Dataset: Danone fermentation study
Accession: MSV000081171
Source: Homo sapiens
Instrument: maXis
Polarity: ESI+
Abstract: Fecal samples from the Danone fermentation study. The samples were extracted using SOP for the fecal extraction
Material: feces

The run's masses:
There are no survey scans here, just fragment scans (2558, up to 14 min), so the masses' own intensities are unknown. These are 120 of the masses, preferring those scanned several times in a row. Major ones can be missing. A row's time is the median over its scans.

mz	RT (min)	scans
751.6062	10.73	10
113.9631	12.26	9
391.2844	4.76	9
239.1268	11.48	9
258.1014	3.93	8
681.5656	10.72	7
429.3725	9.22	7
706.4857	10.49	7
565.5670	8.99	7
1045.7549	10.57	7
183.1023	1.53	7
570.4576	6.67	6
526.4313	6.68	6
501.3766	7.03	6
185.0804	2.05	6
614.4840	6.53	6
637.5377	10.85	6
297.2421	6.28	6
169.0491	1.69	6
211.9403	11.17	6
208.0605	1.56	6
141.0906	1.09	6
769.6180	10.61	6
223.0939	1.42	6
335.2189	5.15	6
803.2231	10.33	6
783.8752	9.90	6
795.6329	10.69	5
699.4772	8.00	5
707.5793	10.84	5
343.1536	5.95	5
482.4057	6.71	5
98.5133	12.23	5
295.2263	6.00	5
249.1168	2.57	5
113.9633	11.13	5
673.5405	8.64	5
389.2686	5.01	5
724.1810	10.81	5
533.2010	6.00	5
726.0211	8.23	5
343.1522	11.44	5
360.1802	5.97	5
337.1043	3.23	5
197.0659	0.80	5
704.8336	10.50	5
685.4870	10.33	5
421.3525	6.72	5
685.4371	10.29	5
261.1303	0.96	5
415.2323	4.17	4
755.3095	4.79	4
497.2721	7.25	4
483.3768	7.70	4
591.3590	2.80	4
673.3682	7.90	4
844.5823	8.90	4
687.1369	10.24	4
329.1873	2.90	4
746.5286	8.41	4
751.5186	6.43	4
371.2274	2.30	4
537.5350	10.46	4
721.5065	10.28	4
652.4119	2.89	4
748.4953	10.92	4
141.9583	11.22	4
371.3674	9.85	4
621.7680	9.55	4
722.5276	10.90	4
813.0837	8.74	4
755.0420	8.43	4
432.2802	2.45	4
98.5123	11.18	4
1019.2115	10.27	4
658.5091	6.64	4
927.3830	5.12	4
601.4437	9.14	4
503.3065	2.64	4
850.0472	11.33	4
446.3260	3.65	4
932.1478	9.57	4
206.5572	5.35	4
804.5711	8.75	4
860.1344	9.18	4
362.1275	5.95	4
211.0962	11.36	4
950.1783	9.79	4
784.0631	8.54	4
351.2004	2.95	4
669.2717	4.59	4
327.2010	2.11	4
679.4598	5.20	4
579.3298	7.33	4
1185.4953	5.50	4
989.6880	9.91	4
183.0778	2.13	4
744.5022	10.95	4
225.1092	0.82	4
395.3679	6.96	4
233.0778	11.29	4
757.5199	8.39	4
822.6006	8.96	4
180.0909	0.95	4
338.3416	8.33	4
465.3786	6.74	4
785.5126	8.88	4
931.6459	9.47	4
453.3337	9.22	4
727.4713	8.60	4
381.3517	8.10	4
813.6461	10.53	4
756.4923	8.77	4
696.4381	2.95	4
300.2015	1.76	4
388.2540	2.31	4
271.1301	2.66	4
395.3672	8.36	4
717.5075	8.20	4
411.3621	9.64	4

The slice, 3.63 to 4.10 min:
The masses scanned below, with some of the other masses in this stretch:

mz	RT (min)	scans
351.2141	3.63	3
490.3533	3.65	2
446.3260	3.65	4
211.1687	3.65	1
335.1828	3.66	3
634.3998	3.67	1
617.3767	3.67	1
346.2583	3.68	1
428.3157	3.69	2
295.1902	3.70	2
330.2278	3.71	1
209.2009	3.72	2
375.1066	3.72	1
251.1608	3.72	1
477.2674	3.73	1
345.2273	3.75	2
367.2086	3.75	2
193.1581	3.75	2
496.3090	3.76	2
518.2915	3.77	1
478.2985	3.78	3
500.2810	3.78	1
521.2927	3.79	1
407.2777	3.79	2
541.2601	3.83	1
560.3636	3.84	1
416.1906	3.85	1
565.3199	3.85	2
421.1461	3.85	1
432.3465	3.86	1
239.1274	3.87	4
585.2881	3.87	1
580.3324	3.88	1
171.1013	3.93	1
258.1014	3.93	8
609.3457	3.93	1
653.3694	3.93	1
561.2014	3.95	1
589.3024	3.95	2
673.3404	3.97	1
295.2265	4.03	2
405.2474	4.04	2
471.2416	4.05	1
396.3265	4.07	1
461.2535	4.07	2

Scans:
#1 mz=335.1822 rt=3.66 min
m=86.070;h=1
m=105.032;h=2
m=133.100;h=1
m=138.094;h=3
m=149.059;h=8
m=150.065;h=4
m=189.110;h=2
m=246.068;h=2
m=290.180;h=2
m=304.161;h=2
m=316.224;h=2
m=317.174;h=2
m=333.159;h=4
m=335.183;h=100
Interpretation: Best ion formula, uncertain: C17H28NaO5+. Another ion of the same compound would help confirm this.

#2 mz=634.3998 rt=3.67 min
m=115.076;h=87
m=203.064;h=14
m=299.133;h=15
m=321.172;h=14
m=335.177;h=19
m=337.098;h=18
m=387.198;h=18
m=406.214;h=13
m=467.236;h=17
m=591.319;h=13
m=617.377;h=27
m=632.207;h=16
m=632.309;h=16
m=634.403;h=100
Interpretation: The ion is C28H60NO14+. This scan alone may not settle the call.

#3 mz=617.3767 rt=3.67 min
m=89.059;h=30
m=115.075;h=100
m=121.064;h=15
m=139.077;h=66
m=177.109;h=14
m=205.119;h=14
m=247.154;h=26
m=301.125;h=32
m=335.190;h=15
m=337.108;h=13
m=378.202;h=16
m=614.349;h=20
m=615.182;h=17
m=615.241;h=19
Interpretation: Small ions: 115.075 C6H11O2+, 89.059 C4H9O2+.

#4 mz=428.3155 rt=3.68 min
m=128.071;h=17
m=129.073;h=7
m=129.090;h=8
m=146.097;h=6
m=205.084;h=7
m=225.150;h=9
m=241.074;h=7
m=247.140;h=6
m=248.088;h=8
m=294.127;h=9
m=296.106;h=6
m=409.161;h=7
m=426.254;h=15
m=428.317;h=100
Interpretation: Best ion formula, uncertain: C27H42NO3+.

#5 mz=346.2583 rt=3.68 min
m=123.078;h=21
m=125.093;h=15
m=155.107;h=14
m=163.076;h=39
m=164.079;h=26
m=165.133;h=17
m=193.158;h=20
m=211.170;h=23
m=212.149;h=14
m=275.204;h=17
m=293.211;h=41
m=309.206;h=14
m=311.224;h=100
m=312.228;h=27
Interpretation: Best ion formula, uncertain: C18H36NO5+.

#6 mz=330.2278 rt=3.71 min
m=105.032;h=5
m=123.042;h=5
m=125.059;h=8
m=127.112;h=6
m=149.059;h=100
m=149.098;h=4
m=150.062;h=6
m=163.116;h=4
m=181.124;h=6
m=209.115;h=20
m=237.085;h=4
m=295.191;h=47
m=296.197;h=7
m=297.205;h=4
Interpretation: Best ion formula, uncertain: C17H32NO5+. This scan alone may not settle the call. Confidence 0.86.
Assigned peaks: 125.059: C7H9O2+; 127.112: C8H15O+; 149.059: C9H9O2+

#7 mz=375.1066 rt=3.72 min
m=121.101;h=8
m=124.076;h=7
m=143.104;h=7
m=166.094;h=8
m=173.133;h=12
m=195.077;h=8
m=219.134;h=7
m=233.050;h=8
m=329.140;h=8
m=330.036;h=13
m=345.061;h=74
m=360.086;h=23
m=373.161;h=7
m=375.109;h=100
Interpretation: Small ions: 124.076 C7H10NO+, 121.101 C9H13+.

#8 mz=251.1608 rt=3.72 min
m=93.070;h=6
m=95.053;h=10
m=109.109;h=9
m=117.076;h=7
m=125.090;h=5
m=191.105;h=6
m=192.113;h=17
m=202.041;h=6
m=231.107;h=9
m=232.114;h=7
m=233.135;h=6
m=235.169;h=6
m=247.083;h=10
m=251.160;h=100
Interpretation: Best ion formula, uncertain: C13H24NaO3+. This scan alone may not settle the call.

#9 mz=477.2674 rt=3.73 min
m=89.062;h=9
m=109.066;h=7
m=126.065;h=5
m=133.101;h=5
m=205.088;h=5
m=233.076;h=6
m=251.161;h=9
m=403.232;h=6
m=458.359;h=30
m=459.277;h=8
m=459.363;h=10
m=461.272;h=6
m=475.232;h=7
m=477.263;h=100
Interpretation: Small ions: 133.101 C10H13+.

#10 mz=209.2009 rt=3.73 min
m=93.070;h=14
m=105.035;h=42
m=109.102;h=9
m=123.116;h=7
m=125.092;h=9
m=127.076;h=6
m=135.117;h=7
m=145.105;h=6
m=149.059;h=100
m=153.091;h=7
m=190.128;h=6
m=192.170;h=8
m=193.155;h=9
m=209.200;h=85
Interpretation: Best ion formula, uncertain: C13H25N2+. This scan alone may not settle the call. Much of the strong signal is not assigned to this ion.

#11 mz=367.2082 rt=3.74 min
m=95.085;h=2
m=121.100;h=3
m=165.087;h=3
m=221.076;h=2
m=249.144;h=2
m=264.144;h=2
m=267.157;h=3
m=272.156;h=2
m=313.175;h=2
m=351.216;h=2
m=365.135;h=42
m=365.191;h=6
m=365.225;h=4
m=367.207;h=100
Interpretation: The ion is C18H32NaO6+. Another ion of the same compound would help confirm this.

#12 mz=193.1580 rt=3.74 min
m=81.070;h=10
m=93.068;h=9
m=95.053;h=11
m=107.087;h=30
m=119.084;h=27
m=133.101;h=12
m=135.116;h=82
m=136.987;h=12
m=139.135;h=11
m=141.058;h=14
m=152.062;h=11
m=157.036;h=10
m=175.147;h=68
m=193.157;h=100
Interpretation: Mass differences fit H2O to 175.147. Small ions: 135.116 C10H15+, 133.101 C10H13+.

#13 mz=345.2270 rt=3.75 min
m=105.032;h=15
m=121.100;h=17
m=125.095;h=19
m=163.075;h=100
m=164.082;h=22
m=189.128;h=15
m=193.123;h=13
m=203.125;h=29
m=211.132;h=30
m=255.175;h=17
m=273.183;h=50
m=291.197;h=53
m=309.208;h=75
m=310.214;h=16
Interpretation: Best ion formula, uncertain: C18H33O6+. This scan alone may not settle the call.

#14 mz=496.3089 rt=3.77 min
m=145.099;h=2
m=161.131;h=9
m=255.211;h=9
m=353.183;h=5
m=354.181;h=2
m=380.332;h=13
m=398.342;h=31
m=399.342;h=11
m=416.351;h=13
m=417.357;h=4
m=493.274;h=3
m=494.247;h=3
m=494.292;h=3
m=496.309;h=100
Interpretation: Best ion formula, uncertain: C27H46NO5S+. Another ion of the same compound would help confirm this. Confidence 0.67.
Assigned peaks: 161.131: C12H17+; 398.342: C27H44NO+; 416.351: C27H46NO2+; 496.309: C27H46NO5S+ (precursor)

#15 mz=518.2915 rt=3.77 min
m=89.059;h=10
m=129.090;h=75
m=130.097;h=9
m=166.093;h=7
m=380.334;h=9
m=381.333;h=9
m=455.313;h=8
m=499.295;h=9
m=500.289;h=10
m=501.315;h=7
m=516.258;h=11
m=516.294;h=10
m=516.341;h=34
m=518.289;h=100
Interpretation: The ion is C27H45NNaO5S+. Another ion of the same compound would help confirm this.

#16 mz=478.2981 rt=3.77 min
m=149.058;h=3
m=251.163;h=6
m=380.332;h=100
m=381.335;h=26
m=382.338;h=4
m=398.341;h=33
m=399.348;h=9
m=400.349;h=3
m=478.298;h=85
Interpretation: Best ion formula, uncertain: C27H44NO4S+. Confidence 0.63. Class: Steroids and steroid derivatives.
Assigned peaks: 251.163: C15H23O3+; 380.332: C27H42N+; 398.341: C27H44NO+; 478.298: C27H44NO4S+ (precursor)

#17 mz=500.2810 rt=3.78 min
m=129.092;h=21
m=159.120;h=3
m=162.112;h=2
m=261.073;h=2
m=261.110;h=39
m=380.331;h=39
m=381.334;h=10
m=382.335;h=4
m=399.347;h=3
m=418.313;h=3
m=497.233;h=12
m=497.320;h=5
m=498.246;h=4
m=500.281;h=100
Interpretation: Best ion formula, uncertain: C27H43NNaO4S+. Another ion of the same compound would help confirm this.

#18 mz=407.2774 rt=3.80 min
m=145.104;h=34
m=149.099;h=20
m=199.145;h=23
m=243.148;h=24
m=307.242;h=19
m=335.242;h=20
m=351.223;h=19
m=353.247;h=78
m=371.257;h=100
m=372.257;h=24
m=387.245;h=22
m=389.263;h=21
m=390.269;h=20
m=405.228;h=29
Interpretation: The ion is C24H39O5+. This scan alone may not settle the call. Much of the strong signal is not assigned to this ion.

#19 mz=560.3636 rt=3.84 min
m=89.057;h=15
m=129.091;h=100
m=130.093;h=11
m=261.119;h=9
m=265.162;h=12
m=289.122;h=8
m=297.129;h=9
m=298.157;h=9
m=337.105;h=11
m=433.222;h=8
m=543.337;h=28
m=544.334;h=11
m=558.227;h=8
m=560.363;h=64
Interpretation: Best ion formula, uncertain: C25H54NO12+. Confidence 0.67.
Assigned peaks: 129.091: C7H13O2+; 543.337: C25H51O12+; 560.363: C25H54NO12+ (precursor)

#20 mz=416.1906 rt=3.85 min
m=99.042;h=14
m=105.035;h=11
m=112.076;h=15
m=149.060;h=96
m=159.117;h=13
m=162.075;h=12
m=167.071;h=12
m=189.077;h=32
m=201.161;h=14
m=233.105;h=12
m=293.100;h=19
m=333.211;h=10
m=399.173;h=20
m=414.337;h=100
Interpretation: Best ion formula, uncertain: C20H26N5O5+. This scan alone may not settle the call. Confidence 0.72.
Assigned peaks: 112.076: C6H10NO+; 149.060: C9H9O2+; 159.117: C12H15+; 167.071: C9H11O3+; 189.077: C9H9N4O+; 233.105: C13H15NO3+•; 293.100: C13H15N3O5+•

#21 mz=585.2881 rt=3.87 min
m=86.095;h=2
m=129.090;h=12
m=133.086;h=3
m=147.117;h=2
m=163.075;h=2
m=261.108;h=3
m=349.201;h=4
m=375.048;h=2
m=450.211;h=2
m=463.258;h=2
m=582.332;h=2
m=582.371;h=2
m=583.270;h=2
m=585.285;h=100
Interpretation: Small ions: 147.117 C11H15+, 133.086 C6H13O3+, 129.090 C7H13O2+.

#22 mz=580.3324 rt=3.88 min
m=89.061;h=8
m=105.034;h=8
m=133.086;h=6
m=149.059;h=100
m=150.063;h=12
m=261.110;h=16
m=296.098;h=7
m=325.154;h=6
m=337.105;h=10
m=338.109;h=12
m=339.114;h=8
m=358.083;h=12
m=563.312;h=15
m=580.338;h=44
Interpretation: Best ion formula, uncertain: C27H50NO12+. Confidence 0.89.
Assigned peaks: 105.034: C7H5O+; 133.086: C6H13O3+; 149.059: C9H9O2+; 296.098: C10H18NO9+; 580.338: C27H50NO12+ (precursor)
Structure candidates for C27H46O12 [M+NH4]+, most likely first: O=C(OCCOCCOCCOCCOCCOCCOCCOCCOCCOCCO)c1ccccc1, p=14%; O=C(O)c1ccc(CCOCCOCCOCCOCCOCCOCCOCCOCCOCCO)cc1, p=6%; other, p=80%

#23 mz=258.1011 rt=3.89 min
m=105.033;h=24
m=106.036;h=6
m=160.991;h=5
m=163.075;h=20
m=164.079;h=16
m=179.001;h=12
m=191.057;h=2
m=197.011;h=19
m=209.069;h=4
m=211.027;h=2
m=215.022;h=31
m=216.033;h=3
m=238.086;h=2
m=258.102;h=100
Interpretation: Reads as calcium adduct ion (CaC10H20NO4+). Confidence 0.52.

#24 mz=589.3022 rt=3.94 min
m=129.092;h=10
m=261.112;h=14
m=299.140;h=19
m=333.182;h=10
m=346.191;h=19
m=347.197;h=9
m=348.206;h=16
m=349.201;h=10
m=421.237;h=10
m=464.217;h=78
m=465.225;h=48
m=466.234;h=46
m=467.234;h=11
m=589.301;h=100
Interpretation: C33H41N4O6+; most likely C33H40N4O6 as [M+H]+. No structure assigned. Confidence 0.83. Class: Tetrapyrroles and derivatives.
Assigned peaks: 333.182: C21H23N3O+•; 346.191: C22H24N3O+; 348.206: C22H26N3O+; 464.217: C26H30N3O5+; 589.301: C33H41N4O6+ (precursor)
Structure candidates for C33H40N4O6 [M+H]+, most likely first: CC=C1C(=CC2=NC(=Cc3[nH]c(CC4NC(=O)C(CC)=C4C)c(C)c3CCC(=O)O)C(CCC(=O)O)=C2C)NC(=O)C1C (in silico), p=13%; other, p=87%

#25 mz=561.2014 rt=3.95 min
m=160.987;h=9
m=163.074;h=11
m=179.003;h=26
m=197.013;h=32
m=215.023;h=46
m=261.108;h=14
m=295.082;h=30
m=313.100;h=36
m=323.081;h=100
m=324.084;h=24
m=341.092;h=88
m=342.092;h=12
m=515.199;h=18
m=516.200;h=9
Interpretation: Best ion formula, uncertain: C29H29F4N2O5+. This scan alone may not settle the call. Confidence 0.72.
Assigned peaks: 160.987: C5H2FO5+; 261.108: C16H15F2O+; 295.082: C15H12F3NO2+•; 323.081: C18H12FN2O3+; 341.092: C18H14FN2O4+; 342.092: C19H14F2NO3+

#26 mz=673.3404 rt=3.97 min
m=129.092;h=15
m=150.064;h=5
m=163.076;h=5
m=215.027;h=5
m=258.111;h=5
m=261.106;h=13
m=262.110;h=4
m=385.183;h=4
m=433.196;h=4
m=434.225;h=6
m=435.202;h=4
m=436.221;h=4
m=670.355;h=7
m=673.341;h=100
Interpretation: Unknown.

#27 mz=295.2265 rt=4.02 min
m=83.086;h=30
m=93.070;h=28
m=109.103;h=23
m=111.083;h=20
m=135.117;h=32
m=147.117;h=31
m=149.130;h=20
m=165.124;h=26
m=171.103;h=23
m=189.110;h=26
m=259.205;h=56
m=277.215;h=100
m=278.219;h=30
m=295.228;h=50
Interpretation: Mass differences fit H2O to 277.215, 2 H2O to 259.205. Small ions: 147.117 C11H15+, 135.117 C10H15+, 93.070 C7H9+, 83.086 C6H11+.

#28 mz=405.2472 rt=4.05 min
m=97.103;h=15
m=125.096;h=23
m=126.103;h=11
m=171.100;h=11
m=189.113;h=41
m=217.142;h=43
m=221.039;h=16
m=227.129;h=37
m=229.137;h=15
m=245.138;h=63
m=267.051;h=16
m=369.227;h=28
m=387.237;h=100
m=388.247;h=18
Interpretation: Best ion formula, uncertain: C20H37O8+.
Assigned peaks: 125.096: C8H13O+; 171.100: C9H15O3+; 217.142: C11H21O4+; 245.138: C12H21O5+; 369.227: C20H33O6+; 387.237: C20H35O7+

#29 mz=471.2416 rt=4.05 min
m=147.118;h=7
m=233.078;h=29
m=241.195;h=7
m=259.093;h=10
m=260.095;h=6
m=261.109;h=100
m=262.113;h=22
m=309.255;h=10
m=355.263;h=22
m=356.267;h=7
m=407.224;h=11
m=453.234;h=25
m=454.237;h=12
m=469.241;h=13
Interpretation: Best ion formula, uncertain: C24H39O7S+. This scan alone may not settle the call. Much of the strong signal is not assigned to this ion.

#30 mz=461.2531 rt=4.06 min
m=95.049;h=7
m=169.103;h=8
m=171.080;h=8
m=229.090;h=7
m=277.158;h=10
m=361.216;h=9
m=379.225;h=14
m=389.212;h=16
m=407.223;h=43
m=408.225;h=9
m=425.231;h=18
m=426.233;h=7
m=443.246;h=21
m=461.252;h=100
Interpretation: The ion is C26H37O7+.

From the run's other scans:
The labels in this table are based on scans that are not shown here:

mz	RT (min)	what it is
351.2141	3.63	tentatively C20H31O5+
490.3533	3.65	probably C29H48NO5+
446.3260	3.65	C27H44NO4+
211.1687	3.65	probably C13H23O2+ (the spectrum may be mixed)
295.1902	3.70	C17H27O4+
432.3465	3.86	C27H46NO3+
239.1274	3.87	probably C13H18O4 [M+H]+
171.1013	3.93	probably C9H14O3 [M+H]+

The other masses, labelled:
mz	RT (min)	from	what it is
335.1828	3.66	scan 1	tentatively C17H28NaO5+
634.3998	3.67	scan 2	probably C28H60NO14+
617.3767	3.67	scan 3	no label
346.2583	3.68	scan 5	tentatively C18H36NO5+
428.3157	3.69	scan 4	tentatively C27H42NO3+
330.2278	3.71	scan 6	tentatively C17H32NO5+
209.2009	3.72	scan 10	tentatively C13H25N2+ (the spectrum may be mixed)
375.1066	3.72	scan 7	no label
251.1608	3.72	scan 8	tentatively C13H24NaO3+
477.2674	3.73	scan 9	no label
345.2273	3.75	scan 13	tentatively C18H33O6+
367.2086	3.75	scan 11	probably C18H32NaO6+
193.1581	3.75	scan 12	no label
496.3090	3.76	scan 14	tentatively C27H46NO5S+
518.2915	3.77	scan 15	probably C27H45NNaO5S+
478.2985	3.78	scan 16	tentatively C27H44NO4S+
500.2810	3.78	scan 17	tentatively C27H43NNaO4S+
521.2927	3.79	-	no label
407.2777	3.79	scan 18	probably C24H39O5+ (the spectrum may be mixed)
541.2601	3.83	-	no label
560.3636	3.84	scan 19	tentatively C25H54NO12+
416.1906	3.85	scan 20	tentatively C20H26N5O5+
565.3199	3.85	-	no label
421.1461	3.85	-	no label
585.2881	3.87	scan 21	no label
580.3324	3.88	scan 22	tentatively C27H50NO12+
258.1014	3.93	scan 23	probably a calcium adduct ion
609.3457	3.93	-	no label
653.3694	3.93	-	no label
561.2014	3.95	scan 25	tentatively C29H29F4N2O5+
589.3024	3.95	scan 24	probably C33H40N4O6 [M+H]+
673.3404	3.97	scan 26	no label
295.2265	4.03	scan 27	no label
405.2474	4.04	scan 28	tentatively C20H37O8+
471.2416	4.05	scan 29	tentatively C24H39O7S+ (the spectrum may be mixed)
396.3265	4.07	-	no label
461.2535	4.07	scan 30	probably C26H37O7+